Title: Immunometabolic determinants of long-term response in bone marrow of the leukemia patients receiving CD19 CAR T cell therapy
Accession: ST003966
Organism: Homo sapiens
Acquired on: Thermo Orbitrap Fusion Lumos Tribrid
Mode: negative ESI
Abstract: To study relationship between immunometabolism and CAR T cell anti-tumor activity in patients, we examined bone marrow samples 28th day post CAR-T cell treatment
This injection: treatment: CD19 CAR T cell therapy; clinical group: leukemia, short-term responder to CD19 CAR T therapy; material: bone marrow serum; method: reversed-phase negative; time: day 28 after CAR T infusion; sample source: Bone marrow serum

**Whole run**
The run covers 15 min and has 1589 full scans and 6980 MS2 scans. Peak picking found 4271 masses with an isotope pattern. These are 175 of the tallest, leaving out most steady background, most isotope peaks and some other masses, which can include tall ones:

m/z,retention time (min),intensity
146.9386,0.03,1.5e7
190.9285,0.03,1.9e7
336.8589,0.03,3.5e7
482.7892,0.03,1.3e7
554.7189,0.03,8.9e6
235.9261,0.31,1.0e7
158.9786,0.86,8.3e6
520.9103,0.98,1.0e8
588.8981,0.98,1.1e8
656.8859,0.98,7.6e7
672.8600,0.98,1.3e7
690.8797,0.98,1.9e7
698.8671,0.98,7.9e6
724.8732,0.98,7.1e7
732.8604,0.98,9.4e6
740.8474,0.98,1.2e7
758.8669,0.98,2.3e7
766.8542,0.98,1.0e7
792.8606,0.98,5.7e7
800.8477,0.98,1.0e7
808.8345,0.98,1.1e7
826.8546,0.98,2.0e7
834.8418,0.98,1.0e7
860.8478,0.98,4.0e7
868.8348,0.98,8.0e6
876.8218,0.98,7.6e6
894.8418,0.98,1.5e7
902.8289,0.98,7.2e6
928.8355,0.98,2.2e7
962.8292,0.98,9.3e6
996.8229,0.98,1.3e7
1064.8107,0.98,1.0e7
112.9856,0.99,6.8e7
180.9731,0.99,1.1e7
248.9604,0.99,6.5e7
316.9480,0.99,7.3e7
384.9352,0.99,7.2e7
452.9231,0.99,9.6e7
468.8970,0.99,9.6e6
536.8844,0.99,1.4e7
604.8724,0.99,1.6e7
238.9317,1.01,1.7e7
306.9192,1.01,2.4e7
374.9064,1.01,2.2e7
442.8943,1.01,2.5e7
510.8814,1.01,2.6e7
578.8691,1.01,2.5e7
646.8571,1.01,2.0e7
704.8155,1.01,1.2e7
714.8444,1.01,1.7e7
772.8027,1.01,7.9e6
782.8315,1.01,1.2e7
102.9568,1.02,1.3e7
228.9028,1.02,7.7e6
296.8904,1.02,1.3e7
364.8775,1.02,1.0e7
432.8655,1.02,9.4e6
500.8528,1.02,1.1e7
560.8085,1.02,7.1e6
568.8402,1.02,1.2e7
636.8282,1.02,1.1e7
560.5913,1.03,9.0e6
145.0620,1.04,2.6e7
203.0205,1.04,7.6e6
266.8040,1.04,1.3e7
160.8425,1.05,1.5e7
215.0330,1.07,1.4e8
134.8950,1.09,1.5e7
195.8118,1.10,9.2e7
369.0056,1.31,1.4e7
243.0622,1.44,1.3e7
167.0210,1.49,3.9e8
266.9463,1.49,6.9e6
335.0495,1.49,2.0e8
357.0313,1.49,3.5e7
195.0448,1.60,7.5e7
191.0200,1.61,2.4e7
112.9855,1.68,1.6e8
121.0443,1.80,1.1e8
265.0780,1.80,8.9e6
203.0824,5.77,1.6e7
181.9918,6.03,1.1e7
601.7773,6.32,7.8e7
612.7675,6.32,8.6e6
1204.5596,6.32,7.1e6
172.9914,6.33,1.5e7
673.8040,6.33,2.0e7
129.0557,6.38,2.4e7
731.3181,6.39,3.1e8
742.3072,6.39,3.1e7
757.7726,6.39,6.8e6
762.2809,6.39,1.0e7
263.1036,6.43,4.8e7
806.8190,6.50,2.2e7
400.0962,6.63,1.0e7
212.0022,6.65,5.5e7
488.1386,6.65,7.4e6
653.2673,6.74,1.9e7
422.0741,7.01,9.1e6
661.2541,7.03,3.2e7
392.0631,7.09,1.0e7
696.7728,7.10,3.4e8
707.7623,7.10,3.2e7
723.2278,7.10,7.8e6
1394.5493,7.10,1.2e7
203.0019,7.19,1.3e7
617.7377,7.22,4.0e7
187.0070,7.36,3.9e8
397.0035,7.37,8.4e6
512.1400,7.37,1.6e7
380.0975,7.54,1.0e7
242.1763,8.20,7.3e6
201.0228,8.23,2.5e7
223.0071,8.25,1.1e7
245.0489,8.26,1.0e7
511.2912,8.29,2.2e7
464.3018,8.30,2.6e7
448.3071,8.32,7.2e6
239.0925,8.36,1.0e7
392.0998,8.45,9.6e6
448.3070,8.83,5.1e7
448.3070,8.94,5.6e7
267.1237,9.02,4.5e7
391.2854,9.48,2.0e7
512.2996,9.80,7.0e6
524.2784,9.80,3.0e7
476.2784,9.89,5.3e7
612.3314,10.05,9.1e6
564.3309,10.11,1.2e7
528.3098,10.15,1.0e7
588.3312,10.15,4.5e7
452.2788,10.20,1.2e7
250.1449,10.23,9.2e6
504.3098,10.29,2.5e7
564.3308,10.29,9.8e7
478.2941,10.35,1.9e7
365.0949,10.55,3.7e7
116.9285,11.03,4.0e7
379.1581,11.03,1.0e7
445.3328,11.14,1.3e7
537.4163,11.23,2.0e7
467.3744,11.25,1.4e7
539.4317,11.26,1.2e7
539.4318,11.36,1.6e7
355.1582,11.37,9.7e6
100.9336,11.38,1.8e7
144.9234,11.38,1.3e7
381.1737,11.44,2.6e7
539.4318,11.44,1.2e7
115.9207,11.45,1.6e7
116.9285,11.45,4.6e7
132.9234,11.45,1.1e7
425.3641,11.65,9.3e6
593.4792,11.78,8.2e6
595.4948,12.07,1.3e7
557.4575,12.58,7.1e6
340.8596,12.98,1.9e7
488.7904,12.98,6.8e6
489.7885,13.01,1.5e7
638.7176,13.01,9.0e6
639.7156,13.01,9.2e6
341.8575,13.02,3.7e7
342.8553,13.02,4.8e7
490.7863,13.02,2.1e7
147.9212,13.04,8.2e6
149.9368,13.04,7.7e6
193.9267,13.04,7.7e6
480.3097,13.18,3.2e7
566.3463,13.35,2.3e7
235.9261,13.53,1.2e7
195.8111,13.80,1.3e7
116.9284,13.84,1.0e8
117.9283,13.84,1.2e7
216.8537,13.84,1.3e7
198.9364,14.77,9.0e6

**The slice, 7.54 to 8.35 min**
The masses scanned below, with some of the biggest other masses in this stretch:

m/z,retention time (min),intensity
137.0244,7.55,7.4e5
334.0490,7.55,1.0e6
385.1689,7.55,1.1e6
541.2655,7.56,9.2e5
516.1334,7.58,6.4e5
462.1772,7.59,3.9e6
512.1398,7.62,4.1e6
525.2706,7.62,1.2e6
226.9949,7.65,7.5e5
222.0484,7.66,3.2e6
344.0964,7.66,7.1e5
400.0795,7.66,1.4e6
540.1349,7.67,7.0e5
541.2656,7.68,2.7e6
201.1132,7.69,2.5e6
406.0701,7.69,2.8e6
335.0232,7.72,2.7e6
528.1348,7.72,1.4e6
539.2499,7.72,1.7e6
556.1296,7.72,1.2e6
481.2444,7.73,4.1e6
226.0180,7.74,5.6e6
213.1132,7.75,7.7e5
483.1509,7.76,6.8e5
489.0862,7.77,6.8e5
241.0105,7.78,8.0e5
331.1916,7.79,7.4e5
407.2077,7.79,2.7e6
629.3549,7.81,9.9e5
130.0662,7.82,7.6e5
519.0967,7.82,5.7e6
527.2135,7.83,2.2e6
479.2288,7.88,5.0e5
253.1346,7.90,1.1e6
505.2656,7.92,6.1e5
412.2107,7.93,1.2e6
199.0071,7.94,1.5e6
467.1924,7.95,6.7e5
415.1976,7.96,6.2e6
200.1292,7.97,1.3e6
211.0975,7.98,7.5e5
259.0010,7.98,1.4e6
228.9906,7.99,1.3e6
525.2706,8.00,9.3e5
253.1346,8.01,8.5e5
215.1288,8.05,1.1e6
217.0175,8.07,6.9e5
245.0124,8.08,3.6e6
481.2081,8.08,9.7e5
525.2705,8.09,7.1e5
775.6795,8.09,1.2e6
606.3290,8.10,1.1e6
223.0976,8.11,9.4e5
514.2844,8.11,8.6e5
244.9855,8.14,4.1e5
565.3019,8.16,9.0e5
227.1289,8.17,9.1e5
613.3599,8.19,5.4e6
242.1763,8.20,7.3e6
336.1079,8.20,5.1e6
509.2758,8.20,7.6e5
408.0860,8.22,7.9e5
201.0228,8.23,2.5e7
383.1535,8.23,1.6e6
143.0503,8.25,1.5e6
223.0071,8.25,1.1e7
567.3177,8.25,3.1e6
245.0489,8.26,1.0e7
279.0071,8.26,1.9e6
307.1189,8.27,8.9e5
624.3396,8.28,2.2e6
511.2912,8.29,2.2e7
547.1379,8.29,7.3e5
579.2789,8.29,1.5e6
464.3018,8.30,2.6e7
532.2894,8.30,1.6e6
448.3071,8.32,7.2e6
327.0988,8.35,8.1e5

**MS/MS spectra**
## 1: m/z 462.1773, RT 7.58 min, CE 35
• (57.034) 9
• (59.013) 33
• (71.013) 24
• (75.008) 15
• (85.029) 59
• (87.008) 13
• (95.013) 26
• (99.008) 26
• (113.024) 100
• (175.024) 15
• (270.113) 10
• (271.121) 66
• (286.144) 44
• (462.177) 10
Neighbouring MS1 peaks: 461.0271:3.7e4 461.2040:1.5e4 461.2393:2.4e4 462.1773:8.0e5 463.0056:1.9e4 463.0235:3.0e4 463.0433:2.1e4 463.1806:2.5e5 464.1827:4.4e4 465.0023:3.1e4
C23H28NO9-; most likely C23H29NO9 as [M-H]-. No structure assigned.
Peaks:
  m/z 462.177 C23H28NO9- precursor
  m/z 286.144 C17H20NO3-
  m/z 271.121 C16H17NO3-•
  m/z 270.113 C16H16NO3-
  m/z 175.024 C6H7O6-
  m/z 113.024 C5H5O3-
  m/z 99.008 C4H3O3-
  m/z 95.013 C5H3O2-
  m/z 87.008 C3H3O3-
  m/z 85.029 C4H5O2-
  m/z 75.008 C2H3O3-
  m/z 71.013 C3H3O2-
  m/z 59.013 C2H3O2-
  m/z 57.034 C3H5O-

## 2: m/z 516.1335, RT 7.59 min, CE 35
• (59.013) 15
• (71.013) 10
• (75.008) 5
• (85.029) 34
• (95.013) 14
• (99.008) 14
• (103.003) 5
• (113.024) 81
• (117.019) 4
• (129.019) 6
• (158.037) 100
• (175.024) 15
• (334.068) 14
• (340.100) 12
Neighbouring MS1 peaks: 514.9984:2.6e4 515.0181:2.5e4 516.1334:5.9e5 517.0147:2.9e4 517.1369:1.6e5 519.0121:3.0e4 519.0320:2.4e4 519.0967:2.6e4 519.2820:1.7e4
Precursor loses C6H8O6 to 340.100. Ranked ion formulas (unconfirmed): C25H26NO9S-, score 0.78. If right, neutral C25H27NO9S, [M-H]-. Under C25H26NO9S-: fragment formulas: 340.100 C19H18NO3S-, 334.068 C23H12NS-, 175.024 C6H7O6-, 129.019 C5H5O4-, 117.019 C4H5O4-, 113.024 C5H5O3-, 103.003 C3H3O4-, 99.008 C4H3O3-, 95.013 C5H3O2-, 85.029 C4H5O2-, 75.008 C2H3O3-, 71.013 C3H3O2-, 59.013 C2H3O2-.

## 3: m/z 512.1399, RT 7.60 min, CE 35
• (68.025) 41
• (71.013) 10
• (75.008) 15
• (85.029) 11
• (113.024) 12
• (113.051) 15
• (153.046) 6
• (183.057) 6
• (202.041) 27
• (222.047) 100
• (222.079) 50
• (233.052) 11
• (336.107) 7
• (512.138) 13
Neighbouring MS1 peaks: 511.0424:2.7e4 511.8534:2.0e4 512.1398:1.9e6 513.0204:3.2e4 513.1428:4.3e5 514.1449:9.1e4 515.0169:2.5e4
No annotation.

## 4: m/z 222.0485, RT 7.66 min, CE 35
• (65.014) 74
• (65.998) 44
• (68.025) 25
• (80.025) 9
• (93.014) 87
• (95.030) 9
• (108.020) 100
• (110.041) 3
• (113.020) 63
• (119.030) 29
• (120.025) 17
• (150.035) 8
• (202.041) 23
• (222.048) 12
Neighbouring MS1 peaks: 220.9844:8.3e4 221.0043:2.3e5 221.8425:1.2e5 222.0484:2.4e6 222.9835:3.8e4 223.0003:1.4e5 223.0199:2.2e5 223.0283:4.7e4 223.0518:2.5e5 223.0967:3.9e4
The ion is C10H6F2N3O-.
Peaks:
  m/z 222.048 C10H6F2N3O- precursor
  m/z 202.041 C10H5FN3O- loss of HF
  m/z 150.035 C8H5FNO- loss of C2HFN2
  m/z 120.025 C7H3FN-
  m/z 119.030 C8H4F-
  m/z 113.020 C6H3F2-
  m/z 108.020 C4H2N3O-
  m/z 95.030 C6H4F-
  m/z 80.025 C3H2N3-
  m/z 65.998 C3NO-
  m/z 65.014 C3HN2-

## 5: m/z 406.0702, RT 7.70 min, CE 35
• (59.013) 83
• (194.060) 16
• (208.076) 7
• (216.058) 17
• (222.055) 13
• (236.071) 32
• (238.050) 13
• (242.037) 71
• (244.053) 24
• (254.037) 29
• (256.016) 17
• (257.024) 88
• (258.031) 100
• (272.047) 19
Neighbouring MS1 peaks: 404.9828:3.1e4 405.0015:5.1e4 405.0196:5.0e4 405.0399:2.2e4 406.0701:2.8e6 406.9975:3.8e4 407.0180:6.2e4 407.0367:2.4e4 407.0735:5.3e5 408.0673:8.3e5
Likely CCOC(=O)c1c(COCC(=O)O)nc(C)c(C(=O)O)c1-c1ccccc1Cl (C19H18ClNO7, [M-H]-).
Peaks:
  m/z 272.047 C15H11ClNO2-
  m/z 258.031 C14H9ClNO2-
  m/z 256.016 C14H7ClNO2-
  m/z 254.037 C15H9ClNO-
  m/z 244.053 C14H11ClNO-
  m/z 242.037 C14H9ClNO-
  m/z 238.050 C14H8NO3-
  m/z 236.071 C15H10NO2-
  m/z 222.055 C14H8NO2-
  m/z 216.058 C13H11ClN-
  m/z 208.076 C14H10NO-
  m/z 194.060 C13H8NO-
  m/z 59.013 C2H3O2- acetate or sugar cross-ring ion
Chance of each structure for C19H18ClNO7 [M-H]-:
  0.72 CCOC(=O)c1c(COCC(=O)O)nc(C)c(C(=O)O)c1-c1ccccc1Cl
  0.28 not listed

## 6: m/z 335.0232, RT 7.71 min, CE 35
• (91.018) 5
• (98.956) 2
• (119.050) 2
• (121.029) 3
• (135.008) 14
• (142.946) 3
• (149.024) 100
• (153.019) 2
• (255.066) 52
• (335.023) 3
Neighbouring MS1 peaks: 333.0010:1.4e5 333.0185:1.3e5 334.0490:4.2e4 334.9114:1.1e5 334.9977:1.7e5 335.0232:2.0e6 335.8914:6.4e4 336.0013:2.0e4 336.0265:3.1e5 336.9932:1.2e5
C15H11O7S-; most likely C15H12O7S as [M-H]-. No structure assigned.
Peaks:
  m/z 335.023 C15H11O7S- precursor
  m/z 255.066 C15H11O4- loss of SO3
  m/z 149.024 C8H5O3-
Chance of each structure for C15H12O7S [M-H]-:
  0.12 O=C1c2ccc(O)cc2OCC1c1ccc(OS(=O)(=O)O)cc1 (in silico)
  0.04 O=C1c2ccc(OS(=O)(=O)O)cc2OCC1c1ccc(O)cc1 (in silico)
  0.84 not listed

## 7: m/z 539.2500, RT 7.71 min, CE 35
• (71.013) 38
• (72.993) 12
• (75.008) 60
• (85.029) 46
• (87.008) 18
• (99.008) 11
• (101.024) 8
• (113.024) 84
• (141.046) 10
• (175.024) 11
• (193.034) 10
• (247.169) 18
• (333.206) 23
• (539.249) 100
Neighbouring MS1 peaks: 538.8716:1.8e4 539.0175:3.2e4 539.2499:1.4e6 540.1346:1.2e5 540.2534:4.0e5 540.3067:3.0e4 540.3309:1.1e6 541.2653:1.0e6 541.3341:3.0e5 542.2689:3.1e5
C27H39O11-; most likely C27H40O11 as [M-H]-. No structure assigned.
Peaks:
  m/z 539.249 C27H39O11- precursor
  m/z 333.206 C20H29O4-
  m/z 247.169 C16H23O2-
  m/z 193.034 C6H9O7-
  m/z 175.024 C6H7O6-
  m/z 113.024 C5H5O3-
  m/z 101.024 C4H5O3-
  m/z 99.008 C4H3O3-
  m/z 87.008 C3H3O3-
  m/z 85.029 C4H5O2-
  m/z 75.008 C2H3O3-
  m/z 72.993 C2HO3-
  m/z 71.013 C3H3O2-
Chance of each structure for C27H40O11 [M-H]-:
  0.06 Tetrahydroaldosterone-3-glucuronide, CC12CCC(OC3OC(C(=O)O)C(O)C(O)C3O)CC1CCC1C2C2CC3(C(O)O2)C(C(=O)CO)CCC13
  0.05 CC12CCC(OC3OC(C(=O)O)C(O)C(O)C3O)CC1CCC1C2C(=O)CC2(C)C1CCC2(O)C(=O)CO
  0.04 CC12CCC(O)CC1CCC1C2C(=O)CC2(C)C1CCC2(O)C(=O)COC1OC(C(=O)O)C(O)C(O)C1O
  0.85 not listed

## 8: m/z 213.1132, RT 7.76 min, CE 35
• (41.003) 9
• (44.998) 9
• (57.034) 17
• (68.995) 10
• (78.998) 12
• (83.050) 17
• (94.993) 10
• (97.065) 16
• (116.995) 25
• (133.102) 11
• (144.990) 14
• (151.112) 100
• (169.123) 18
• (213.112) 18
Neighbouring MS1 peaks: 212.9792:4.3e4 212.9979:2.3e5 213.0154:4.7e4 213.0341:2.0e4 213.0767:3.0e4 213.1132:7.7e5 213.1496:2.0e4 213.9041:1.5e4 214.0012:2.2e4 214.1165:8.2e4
C11H17O4-; most likely C11H18O4 as [M-H]-. No structure assigned.
Peaks:
  m/z 213.112 C11H17O4- precursor
  m/z 169.123 C10H17O2- loss of CO2
  m/z 151.112 C10H15O- loss of CH2O3
  m/z 133.102 C10H13- loss of CH4O4
  m/z 97.065 C6H9O-
  m/z 83.050 C5H7O-
  m/z 57.034 C3H5O-
  m/z 44.998 CHO2-
  m/z 41.003 C2HO-

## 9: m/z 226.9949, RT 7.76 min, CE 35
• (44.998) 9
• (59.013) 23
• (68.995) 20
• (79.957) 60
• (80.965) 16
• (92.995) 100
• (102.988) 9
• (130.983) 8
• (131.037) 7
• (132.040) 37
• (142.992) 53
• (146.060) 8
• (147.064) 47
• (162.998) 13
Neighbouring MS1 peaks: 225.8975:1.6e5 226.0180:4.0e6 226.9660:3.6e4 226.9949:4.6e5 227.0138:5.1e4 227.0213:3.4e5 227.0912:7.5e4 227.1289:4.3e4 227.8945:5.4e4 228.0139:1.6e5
The ion is C5H2F7O2-. This scan alone may not settle the call. The spectrum may be mixed.
Peaks:
  m/z 162.998 C4HF6- loss of CHFO2
  m/z 142.992 C4F5- loss of CH2F2O2
  m/z 92.995 C3F3-
  m/z 68.995 CF3-
  m/z 44.998 CHO2-

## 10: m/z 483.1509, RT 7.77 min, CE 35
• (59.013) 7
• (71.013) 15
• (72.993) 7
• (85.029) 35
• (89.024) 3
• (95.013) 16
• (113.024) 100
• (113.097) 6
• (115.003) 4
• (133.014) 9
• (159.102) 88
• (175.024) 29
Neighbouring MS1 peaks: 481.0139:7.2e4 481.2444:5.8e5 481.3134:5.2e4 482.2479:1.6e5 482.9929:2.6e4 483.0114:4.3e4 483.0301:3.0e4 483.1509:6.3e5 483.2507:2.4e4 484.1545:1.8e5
C22H27O12-; most likely C22H28O12 as [M-H]-. No structure assigned.
Peaks:
  m/z 175.024 C6H7O6-
  m/z 159.102 C8H15O3-
  m/z 133.014 C4H5O5-
  m/z 115.003 C4H3O4-
  m/z 113.097 C7H13O-
  m/z 113.024 C5H5O3-
  m/z 95.013 C5H3O2-
  m/z 85.029 C4H5O2-
  m/z 72.993 C2HO3-
  m/z 71.013 C3H3O2-
  m/z 59.013 C2H3O2-

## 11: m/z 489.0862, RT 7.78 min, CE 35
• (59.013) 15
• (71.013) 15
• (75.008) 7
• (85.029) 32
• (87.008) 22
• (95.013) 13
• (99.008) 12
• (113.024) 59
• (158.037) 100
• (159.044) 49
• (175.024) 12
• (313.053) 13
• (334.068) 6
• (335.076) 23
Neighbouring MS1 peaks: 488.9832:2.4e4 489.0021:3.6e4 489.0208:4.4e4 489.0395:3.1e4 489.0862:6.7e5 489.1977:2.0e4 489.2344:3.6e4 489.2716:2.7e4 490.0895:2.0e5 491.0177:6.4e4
Best formula C23H22O10S as [M-H]-; not identified further.
Peaks:
  m/z 335.076 C16H15O8-
  m/z 313.053 C17H13O4S-
  m/z 175.024 C6H7O6-
  m/z 159.044 C10H7O2-
  m/z 158.037 C10H6O2-•
  m/z 113.024 C5H5O3-
  m/z 99.008 C4H3O3-
  m/z 95.013 C5H3O2-
  m/z 87.008 C3H3O3-
  m/z 85.029 C4H5O2-
  m/z 75.008 C2H3O3-
  m/z 71.013 C3H3O2-
  m/z 59.013 C2H3O2-

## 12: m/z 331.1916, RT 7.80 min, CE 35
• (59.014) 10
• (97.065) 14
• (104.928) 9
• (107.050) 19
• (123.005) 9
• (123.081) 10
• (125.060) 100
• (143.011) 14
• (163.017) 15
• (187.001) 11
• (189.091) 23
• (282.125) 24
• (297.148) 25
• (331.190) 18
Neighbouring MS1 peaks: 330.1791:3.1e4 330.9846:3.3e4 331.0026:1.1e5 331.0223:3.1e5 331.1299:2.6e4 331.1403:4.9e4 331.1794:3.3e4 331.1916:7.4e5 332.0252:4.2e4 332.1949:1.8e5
C20H27O4-; most likely C20H28O4 as [M-H]-. No structure assigned.
Peaks:
  m/z 331.190 C20H27O4- precursor
  m/z 297.148 C19H21O3-
  m/z 189.091 C12H13O2-
  m/z 125.060 C7H9O2-
  m/z 123.081 C8H11O-
  m/z 107.050 C7H7O-
  m/z 97.065 C6H9O-
  m/z 59.014 C2H3O2-

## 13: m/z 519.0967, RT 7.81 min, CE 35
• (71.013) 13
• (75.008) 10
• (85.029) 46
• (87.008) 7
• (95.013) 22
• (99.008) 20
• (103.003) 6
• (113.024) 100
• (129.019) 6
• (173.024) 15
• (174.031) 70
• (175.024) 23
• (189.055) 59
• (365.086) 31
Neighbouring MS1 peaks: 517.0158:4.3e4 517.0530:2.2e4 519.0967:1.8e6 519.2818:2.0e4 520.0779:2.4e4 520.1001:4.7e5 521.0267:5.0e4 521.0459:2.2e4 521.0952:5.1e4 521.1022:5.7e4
Formula C24H24O11S ([M-H]-), rings plus double bonds: 13. No structure assigned.
Peaks:
  m/z 365.086 C17H17O9-
  m/z 189.055 C11H9O3-
  m/z 175.024 C6H7O6-
  m/z 174.031 C10H6O3-•
  m/z 129.019 C5H5O4-
  m/z 113.024 C5H5O3-
  m/z 103.003 C3H3O4-
  m/z 99.008 C4H3O3-
  m/z 95.013 C5H3O2-
  m/z 87.008 C3H3O3-
  m/z 85.029 C4H5O2-
  m/z 75.008 C2H3O3-
  m/z 71.013 C3H3O2-

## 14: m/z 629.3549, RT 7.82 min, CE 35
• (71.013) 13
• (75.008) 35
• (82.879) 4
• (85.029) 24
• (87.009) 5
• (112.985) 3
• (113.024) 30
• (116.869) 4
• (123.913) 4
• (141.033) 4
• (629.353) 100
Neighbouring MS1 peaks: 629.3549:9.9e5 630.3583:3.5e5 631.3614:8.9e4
The ion is best explained as C32H53O12-.
Peaks:
  m/z 629.353 C32H53O12- precursor
  m/z 113.024 C5H5O3-
  m/z 87.009 C3H3O3-
  m/z 85.029 C4H5O2-
  m/z 75.008 C2H3O3-
  m/z 71.013 C3H3O2-

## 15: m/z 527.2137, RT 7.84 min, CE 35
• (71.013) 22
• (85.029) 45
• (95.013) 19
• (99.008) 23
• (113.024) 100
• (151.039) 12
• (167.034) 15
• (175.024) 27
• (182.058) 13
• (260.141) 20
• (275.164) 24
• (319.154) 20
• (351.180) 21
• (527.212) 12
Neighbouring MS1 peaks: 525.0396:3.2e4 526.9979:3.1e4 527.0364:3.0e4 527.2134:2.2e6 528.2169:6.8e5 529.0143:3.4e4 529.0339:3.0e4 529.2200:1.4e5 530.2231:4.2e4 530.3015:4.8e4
C25H35O12-; most likely C25H36O12 as [M-H]-. No structure assigned.
Peaks:
  m/z 527.212 C25H35O12- precursor
  m/z 351.180 C19H27O6-
  m/z 319.154 C18H23O5-
  m/z 275.164 C17H23O3-
  m/z 260.141 C16H20O3-•
  m/z 182.058 C9H10O4-•
  m/z 175.024 C6H7O6-
  m/z 167.034 C8H7O4-
  m/z 151.039 C8H7O3-
  m/z 113.024 C5H5O3-
  m/z 99.008 C4H3O3-
  m/z 95.013 C5H3O2-
  m/z 85.029 C4H5O2-
  m/z 71.013 C3H3O2-

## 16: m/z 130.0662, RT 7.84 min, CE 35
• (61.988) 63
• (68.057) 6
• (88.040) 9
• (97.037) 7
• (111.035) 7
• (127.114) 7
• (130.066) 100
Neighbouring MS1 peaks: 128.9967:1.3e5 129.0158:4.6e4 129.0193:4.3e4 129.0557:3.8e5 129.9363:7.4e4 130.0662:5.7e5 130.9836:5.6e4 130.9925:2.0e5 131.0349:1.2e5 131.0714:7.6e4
Ion formula probably C9H8N-.

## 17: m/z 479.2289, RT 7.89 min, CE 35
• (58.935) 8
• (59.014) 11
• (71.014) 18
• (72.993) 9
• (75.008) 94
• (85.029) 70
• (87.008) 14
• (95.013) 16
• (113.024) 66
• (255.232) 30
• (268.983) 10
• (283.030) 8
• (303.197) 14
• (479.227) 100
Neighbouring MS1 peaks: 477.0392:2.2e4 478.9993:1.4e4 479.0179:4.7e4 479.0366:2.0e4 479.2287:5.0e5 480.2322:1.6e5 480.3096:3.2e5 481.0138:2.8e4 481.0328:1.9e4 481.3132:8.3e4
C25H35O9-; most likely C25H36O9 as [M-H]-. No structure assigned. Likely class: Steroids and steroid derivatives.
Peaks:
  m/z 479.227 C25H35O9- precursor
  m/z 113.024 C5H5O3-
  m/z 95.013 C5H3O2-
  m/z 87.008 C3H3O3-
  m/z 85.029 C4H5O2-
  m/z 75.008 C2H3O3-
  m/z 72.993 C2HO3-
  m/z 71.014 C3H3O2-
  m/z 59.014 C2H3O2-
Chance of each structure for C25H36O9 [M-H]-:
  0.10 11-Oxo-androsterone glucuronide, CC12CC(=O)C3C(CCC4CC(OC5OC(C(=O)O)C(O)C(O)C5O)CCC43C)C1CCC2=O
  0.90 not listed

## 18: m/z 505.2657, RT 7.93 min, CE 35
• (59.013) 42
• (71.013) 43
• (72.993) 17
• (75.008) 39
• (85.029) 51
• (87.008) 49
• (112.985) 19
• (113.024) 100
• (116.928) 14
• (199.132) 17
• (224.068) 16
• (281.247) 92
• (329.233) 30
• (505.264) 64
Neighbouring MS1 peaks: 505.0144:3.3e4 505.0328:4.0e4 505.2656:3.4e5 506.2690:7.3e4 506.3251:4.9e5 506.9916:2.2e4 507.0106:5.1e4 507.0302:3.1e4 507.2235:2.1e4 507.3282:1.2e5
The ion is C24H41O11-.
Peaks:
  m/z 505.264 C24H41O11- precursor
  m/z 281.247 C18H33O2-
  m/z 224.068 C11H12O5-•
  m/z 199.132 C11H19O3-
  m/z 113.024 C5H5O3-
  m/z 87.008 C3H3O3-
  m/z 85.029 C4H5O2-
  m/z 75.008 C2H3O3-
  m/z 72.993 C2HO3-
  m/z 71.013 C3H3O2-
  m/z 59.013 C2H3O2-

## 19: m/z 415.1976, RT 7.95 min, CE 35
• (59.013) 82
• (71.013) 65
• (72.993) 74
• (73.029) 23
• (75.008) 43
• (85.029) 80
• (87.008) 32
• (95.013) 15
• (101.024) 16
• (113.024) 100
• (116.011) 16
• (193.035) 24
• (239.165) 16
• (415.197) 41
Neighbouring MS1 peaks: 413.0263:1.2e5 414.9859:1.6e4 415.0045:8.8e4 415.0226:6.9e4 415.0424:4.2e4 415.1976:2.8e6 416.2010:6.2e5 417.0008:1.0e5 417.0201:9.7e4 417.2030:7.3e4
C20H31O9-; most likely C20H32O9 as [M-H]-. No structure assigned.
Peaks:
  m/z 415.197 C20H31O9- precursor
  m/z 239.165 C14H23O3-
  m/z 193.035 C6H9O7-
  m/z 113.024 C5H5O3-
  m/z 101.024 C4H5O3-
  m/z 95.013 C5H3O2-
  m/z 87.008 C3H3O3-
  m/z 85.029 C4H5O2-
  m/z 75.008 C2H3O3-
  m/z 73.029 C3H5O2-
  m/z 72.993 C2HO3-
  m/z 71.013 C3H3O2-
  m/z 59.013 C2H3O2-

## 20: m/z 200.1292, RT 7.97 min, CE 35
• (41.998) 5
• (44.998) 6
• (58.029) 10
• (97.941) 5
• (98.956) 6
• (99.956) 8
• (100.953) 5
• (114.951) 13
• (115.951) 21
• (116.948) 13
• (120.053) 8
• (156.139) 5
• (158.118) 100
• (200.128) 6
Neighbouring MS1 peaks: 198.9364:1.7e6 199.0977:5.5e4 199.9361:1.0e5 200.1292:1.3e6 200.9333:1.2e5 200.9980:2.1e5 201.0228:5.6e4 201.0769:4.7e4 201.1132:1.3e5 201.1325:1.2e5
C10H18NO3-; most likely C10H19NO3 as [M-H]-. No structure assigned. Likely class: Carboxylic acids and derivatives.
Peaks:
  m/z 200.128 C10H18NO3- precursor
  m/z 158.118 C8H16NO2- loss of C2H2O
  m/z 156.139 C9H18NO- loss of CO2
  m/z 58.029 C2H4NO-
  m/z 44.998 CHO2-
  m/z 41.998 CNO-
Chance of each structure for C10H19NO3 [M-H]-:
  0.13 N-Acetylaminooctanoic acid, CCCCCCC(NC(C)=O)C(=O)O
  0.87 not listed

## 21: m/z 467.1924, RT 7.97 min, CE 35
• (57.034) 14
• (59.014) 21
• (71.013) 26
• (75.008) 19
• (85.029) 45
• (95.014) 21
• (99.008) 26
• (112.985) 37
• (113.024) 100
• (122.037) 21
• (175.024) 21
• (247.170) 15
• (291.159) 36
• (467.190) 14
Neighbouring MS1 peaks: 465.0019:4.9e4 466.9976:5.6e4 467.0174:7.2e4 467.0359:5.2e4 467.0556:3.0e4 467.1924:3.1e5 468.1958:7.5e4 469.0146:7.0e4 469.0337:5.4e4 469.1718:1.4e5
The ion is C23H31O10-.
Peaks:
  m/z 467.190 C23H31O10- precursor
  m/z 291.159 C17H23O4-
  m/z 247.170 C16H23O2-
  m/z 175.024 C6H7O6-
  m/z 122.037 C7H6O2-•
  m/z 113.024 C5H5O3-
  m/z 99.008 C4H3O3-
  m/z 95.014 C5H3O2-
  m/z 85.029 C4H5O2-
  m/z 75.008 C2H3O3-
  m/z 71.013 C3H3O2-
  m/z 59.014 C2H3O2-
  m/z 57.034 C3H5O-

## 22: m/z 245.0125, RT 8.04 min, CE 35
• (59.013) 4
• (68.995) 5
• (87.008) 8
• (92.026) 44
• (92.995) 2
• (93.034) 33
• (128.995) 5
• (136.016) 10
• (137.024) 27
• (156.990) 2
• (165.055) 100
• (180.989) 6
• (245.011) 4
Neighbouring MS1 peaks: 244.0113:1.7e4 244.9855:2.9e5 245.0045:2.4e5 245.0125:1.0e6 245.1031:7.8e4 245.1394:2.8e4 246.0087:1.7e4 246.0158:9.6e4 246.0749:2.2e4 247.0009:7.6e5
C9H9O6S-; most likely C9H10O6S as [M-H]-. No structure assigned. Likely class: Benzene and substituted derivatives.
Peaks:
  m/z 245.011 C9H9O6S- precursor
  m/z 165.055 C9H9O3- loss of SO3
  m/z 137.024 C7H5O3-
  m/z 136.016 C7H4O3-•
  m/z 93.034 C6H5O-
  m/z 92.026 C6H4O-•
  m/z 87.008 C3H3O3-
Chance of each structure for C9H10O6S [M-H]-:
  0.56 ethyl 4-hydroxybenzoate sulfate, CCOC(=O)c1ccc(OS(=O)(=O)O)cc1
  0.44 not listed

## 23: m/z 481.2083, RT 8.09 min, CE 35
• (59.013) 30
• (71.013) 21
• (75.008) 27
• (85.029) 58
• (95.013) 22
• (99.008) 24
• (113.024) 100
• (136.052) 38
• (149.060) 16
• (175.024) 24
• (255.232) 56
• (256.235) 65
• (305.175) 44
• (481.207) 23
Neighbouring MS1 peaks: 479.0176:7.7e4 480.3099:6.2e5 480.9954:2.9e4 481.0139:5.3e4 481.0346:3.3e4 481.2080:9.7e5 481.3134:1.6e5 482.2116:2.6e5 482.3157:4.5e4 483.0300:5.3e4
The ion is C24H33O10-.
Peaks:
  m/z 481.207 C24H33O10- precursor
  m/z 305.175 C18H25O4-
  m/z 175.024 C6H7O6-
  m/z 149.060 C9H9O2-
  m/z 136.052 C8H8O2-•
  m/z 113.024 C5H5O3-
  m/z 99.008 C4H3O3-
  m/z 95.013 C5H3O2-
  m/z 85.029 C4H5O2-
  m/z 75.008 C2H3O3-
  m/z 71.013 C3H3O2-
  m/z 59.013 C2H3O2-

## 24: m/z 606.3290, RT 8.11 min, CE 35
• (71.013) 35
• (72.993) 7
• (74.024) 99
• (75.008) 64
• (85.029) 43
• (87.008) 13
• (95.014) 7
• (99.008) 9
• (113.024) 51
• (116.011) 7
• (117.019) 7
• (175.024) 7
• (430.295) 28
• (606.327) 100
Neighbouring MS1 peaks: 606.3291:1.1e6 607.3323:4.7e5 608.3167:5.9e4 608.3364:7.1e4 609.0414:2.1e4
C32H48NO10-; most likely C32H49NO10 as [M-H]-. No structure assigned.
Peaks:
  m/z 606.327 C32H48NO10- precursor
  m/z 430.295 C26H40NO4-
  m/z 175.024 C6H7O6-
  m/z 117.019 C4H5O4-
  m/z 113.024 C5H5O3-
  m/z 99.008 C4H3O3-
  m/z 95.014 C5H3O2-
  m/z 87.008 C3H3O3-
  m/z 85.029 C4H5O2-
  m/z 75.008 C2H3O3-
  m/z 74.024 C2H4NO2-
  m/z 72.993 C2HO3-
  m/z 71.013 C3H3O2-
Chance of each structure for C32H49NO10 [M-H]-:
  0.17 CC(CCC(=O)NCC(=O)O)C1CCC2C3CC=C4CC(OC5OC(C(=O)O)C(O)C(O)C5O)CCC4(C)C3CCC12C (in silico)
  0.83 not listed

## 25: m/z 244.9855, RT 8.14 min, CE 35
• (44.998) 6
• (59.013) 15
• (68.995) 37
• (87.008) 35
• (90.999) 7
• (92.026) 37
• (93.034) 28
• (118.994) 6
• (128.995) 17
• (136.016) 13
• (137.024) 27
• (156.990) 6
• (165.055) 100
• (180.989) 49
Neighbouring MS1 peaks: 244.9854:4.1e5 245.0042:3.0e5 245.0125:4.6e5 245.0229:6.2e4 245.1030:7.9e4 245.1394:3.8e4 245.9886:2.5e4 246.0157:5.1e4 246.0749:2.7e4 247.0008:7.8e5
The ion is C5H3F5NaO4-. This ion alone may not settle the call. Much of the strong signal is not assigned to this ion. The spectrum may be mixed.

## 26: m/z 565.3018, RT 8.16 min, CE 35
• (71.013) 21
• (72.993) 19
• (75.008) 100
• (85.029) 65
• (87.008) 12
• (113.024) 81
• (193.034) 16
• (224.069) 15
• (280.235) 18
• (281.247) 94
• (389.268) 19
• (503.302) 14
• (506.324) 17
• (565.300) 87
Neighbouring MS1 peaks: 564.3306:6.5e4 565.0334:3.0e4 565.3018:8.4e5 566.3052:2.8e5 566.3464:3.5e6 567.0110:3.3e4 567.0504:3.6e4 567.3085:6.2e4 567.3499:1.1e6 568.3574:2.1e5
C30H45O10-; most likely C30H46O10 as [M-H]-. No structure assigned.
Peaks:
  m/z 565.300 C30H45O10- precursor
  m/z 389.268 C24H37O4-
  m/z 281.247 C18H33O2-
  m/z 224.069 C11H12O5-•
  m/z 193.034 C6H9O7-
  m/z 113.024 C5H5O3-
  m/z 87.008 C3H3O3-
  m/z 85.029 C4H5O2-
  m/z 75.008 C2H3O3-
  m/z 72.993 C2HO3-
  m/z 71.013 C3H3O2-

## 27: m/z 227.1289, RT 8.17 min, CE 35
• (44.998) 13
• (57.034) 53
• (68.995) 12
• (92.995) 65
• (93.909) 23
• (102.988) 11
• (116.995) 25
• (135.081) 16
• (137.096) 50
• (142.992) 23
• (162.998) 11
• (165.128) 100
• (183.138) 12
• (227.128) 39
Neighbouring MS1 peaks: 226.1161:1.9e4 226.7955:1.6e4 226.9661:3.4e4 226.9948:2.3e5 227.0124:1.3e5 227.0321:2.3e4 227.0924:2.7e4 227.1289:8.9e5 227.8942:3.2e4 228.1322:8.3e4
C12H19O4-; most likely C12H20O4 as [M-H]-. No structure assigned.
Peaks:
  m/z 227.128 C12H19O4- precursor
  m/z 183.138 C11H19O2- loss of CO2
  m/z 165.128 C11H17O- loss of CH2O3
  m/z 137.096 C9H13O- loss of C3H6O3
  m/z 135.081 C9H11O- loss of C3H8O3
  m/z 57.034 C3H5O-
  m/z 44.998 CHO2-

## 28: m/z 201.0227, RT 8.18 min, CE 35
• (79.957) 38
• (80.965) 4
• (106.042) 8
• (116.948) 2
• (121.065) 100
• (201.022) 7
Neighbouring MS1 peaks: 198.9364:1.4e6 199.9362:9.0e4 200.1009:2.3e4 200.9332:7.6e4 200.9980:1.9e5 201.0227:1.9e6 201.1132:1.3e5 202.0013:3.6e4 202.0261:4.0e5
Formula only (level 4): C8H10O4S, [M-H]-.
Peaks:
  m/z 201.022 C8H9O4S- precursor
  m/z 121.065 C8H9O- loss of SO3
  m/z 80.965 HO3S-

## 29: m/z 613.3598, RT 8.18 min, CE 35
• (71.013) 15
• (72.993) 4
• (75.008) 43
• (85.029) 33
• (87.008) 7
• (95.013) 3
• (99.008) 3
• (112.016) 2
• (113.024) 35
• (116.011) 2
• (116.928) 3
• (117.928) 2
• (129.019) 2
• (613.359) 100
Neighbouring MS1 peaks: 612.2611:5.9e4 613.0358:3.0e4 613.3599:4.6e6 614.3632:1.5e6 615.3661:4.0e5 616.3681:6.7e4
Ion formula probably C32H53O11-.
Peaks:
  m/z 613.359 C32H53O11- precursor
  m/z 113.024 C5H5O3-
  m/z 99.008 C4H3O3-
  m/z 95.013 C5H3O2-
  m/z 87.008 C3H3O3-
  m/z 85.029 C4H5O2-
  m/z 75.008 C2H3O3-
  m/z 72.993 C2HO3-
  m/z 71.013 C3H3O2-

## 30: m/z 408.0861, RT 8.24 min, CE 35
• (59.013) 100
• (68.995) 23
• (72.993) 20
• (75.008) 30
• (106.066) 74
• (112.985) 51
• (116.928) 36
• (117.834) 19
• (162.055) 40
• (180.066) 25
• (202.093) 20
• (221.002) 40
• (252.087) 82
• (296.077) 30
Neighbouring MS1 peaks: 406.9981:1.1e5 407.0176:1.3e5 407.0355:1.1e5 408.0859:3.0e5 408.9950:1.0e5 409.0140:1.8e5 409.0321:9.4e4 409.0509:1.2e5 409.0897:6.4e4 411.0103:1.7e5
Unknown.

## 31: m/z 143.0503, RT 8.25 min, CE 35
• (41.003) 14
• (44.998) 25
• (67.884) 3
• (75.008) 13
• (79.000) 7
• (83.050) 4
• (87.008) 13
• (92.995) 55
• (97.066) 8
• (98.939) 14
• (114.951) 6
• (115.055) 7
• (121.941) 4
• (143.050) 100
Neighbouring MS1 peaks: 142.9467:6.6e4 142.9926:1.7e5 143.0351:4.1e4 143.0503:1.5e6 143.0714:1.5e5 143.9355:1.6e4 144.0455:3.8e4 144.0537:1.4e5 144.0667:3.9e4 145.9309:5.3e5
Ion formula probably C10H7O-. Much of the strong signal is not assigned to this ion.

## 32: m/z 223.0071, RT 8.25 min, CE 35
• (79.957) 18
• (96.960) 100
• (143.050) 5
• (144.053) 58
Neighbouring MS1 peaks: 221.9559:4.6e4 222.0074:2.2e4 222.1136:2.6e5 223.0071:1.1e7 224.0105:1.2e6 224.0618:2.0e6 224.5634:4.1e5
C10H7O4S-; most likely C10H8O4S as [M-H]-. No structure assigned.
Peaks:
  m/z 143.050 C10H7O- loss of SO3
  m/z 96.960 HO4S-
Chance of each structure for C10H8O4S [M-H]-:
  0.11 3-hydroxynaphthalene-2-sulfonic acid, O=S(=O)(O)c1cc2ccccc2cc1O
  0.89 not listed

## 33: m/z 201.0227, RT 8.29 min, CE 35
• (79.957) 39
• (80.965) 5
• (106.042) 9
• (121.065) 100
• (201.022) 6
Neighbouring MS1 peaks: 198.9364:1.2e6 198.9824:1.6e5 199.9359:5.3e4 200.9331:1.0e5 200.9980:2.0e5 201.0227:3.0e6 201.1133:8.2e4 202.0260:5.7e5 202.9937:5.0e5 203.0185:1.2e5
Best formula C8H10O4S as [M-H]-; not identified further.
Peaks:
  m/z 201.022 C8H9O4S- precursor
  m/z 121.065 C8H9O- loss of SO3
  m/z 80.965 HO3S-

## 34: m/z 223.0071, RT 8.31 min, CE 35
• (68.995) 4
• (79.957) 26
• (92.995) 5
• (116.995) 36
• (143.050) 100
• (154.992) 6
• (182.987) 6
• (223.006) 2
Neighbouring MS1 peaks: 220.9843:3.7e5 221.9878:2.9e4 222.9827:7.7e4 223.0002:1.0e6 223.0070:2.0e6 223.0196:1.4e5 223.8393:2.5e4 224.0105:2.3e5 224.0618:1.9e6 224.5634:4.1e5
C10H7O4S-; most likely C10H8O4S as [M-H]-. No structure assigned.
Peaks:
  m/z 223.006 C10H7O4S- precursor
  m/z 143.050 C10H7O- loss of SO3
Chance of each structure for C10H8O4S [M-H]-:
  0.06 2-naphthyl sulfate, O=S(=O)(O)Oc1ccc2ccccc2c1
  0.05 naphthalen-1-yl hydrogen sulfate, O=S(=O)(O)Oc1cccc2ccccc12
  0.89 not listed

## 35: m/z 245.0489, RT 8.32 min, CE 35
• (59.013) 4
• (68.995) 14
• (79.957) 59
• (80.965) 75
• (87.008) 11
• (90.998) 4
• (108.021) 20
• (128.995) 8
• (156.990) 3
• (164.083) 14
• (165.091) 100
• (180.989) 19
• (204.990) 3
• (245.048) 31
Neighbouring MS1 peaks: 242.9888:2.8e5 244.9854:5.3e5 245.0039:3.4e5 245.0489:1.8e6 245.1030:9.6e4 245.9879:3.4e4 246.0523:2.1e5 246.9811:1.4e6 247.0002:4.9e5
C10H13O5S-; most likely C10H14O5S as [M-H]-. No structure assigned.
Peaks:
  m/z 245.048 C10H13O5S- precursor
  m/z 165.091 C10H13O2- loss of SO3
  m/z 164.083 C10H12O2-•
  m/z 108.021 C6H4O2-•
  m/z 87.008 C3H3O3-
  m/z 80.965 HO3S-
  m/z 59.013 C2H3O2-
Chance of each structure for C10H14O5S [M-H]-:
  0.23 (3-tert-butyl-4-hydroxyphenyl) hydrogen sulfate, CC(C)(C)c1cc(OS(=O)(=O)O)ccc1O
  0.06 (2-tert-butyl-4-hydroxyphenyl) hydrogen sulfate, CC(C)(C)c1cc(O)ccc1OS(=O)(=O)O (in silico)
  0.71 not listed

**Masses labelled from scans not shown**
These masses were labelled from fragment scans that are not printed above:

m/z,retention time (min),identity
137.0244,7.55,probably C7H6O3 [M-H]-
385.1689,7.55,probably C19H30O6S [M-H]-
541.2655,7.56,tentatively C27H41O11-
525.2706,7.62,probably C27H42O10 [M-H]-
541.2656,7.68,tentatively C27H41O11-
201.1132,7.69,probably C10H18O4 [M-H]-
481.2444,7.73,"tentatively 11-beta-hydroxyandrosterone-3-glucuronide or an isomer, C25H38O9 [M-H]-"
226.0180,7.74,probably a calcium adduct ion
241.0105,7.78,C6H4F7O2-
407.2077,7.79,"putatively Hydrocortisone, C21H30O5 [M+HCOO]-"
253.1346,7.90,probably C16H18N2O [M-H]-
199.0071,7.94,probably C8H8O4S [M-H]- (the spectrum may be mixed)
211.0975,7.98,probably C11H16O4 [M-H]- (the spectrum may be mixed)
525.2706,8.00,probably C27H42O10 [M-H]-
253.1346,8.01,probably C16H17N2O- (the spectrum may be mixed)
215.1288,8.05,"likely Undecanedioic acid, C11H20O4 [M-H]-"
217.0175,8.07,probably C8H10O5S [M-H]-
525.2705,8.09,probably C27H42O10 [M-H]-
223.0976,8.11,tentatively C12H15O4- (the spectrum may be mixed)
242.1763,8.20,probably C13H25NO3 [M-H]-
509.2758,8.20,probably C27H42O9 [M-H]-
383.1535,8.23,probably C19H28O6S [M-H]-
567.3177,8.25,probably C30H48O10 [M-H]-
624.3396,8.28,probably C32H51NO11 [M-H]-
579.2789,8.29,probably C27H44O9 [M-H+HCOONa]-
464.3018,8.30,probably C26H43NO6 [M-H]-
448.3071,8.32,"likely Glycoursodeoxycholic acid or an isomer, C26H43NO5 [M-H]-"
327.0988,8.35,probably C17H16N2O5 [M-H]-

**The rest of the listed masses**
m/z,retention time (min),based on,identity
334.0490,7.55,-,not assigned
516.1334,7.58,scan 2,not assigned
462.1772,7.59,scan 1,probably C23H29NO9 [M-H]-
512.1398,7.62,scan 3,not assigned
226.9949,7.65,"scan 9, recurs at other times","probably C5H2F7O2- (the spectrum may be mixed) (perhaps background, or a peak's tail)"
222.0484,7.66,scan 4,C10H6F2N3O-
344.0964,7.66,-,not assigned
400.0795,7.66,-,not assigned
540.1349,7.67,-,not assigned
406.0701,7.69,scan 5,"likely CCOC(=O)c1c(COCC(=O)O)nc(C)c(C(=O)O)c1-c1ccccc1Cl, C19H18ClNO7 [M-H]-"
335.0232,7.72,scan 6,probably C15H12O7S [M-H]-
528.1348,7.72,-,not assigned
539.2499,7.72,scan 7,probably C27H40O11 [M-H]-
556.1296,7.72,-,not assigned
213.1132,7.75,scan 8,probably C11H18O4 [M-H]-
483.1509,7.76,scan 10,probably C22H28O12 [M-H]-
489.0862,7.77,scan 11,probably C23H22O10S [M-H]-
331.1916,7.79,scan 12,probably C20H28O4 [M-H]-
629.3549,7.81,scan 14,C32H53O12-
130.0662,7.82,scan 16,tentatively C9H8N-
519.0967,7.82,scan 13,probably C24H24O11S [M-H]-
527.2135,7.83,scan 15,probably C25H36O12 [M-H]-
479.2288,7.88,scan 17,probably C25H36O9 [M-H]-
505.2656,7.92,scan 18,C24H41O11-
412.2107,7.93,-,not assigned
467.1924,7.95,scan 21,C23H31O10-
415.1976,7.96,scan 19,probably C20H32O9 [M-H]-
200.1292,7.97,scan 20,probably C10H19NO3 [M-H]-
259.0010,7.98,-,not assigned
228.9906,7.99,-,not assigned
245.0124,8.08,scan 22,probably C9H10O6S [M-H]-
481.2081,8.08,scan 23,C24H33O10-
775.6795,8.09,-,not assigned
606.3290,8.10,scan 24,probably C32H49NO10 [M-H]-
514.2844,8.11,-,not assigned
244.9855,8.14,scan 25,probably C5H3F5NaO4- (the spectrum may be mixed)
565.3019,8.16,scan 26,probably C30H46O10 [M-H]-
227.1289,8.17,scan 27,probably C12H20O4 [M-H]-
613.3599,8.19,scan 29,tentatively C32H53O11-
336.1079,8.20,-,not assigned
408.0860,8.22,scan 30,not assigned
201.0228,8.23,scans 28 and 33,probably C8H10O4S [M-H]-
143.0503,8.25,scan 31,tentatively C10H7O- (the spectrum may be mixed)
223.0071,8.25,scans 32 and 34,probably C10H8O4S [M-H]-
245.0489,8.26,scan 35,probably C10H14O5S [M-H]-
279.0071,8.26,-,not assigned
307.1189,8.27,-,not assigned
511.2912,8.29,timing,probably [M-H]- of the molecule that gives 579.2789 (C27H44O9)
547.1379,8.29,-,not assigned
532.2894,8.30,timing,probably [M-H+HCOONa]- of the molecule that gives 464.3018 (C26H43NO6)

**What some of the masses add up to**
- At 8.29 min, 2 masses probably come from one molecule, C27H44O9: 579.2789 [M-H+HCOONa]- and 511.2912 [M-H]-.
- At 8.30 min, 2 masses probably come from one molecule, C26H43NO6: 464.3018 [M-H]- and 532.2894 [M-H+HCOONa]-.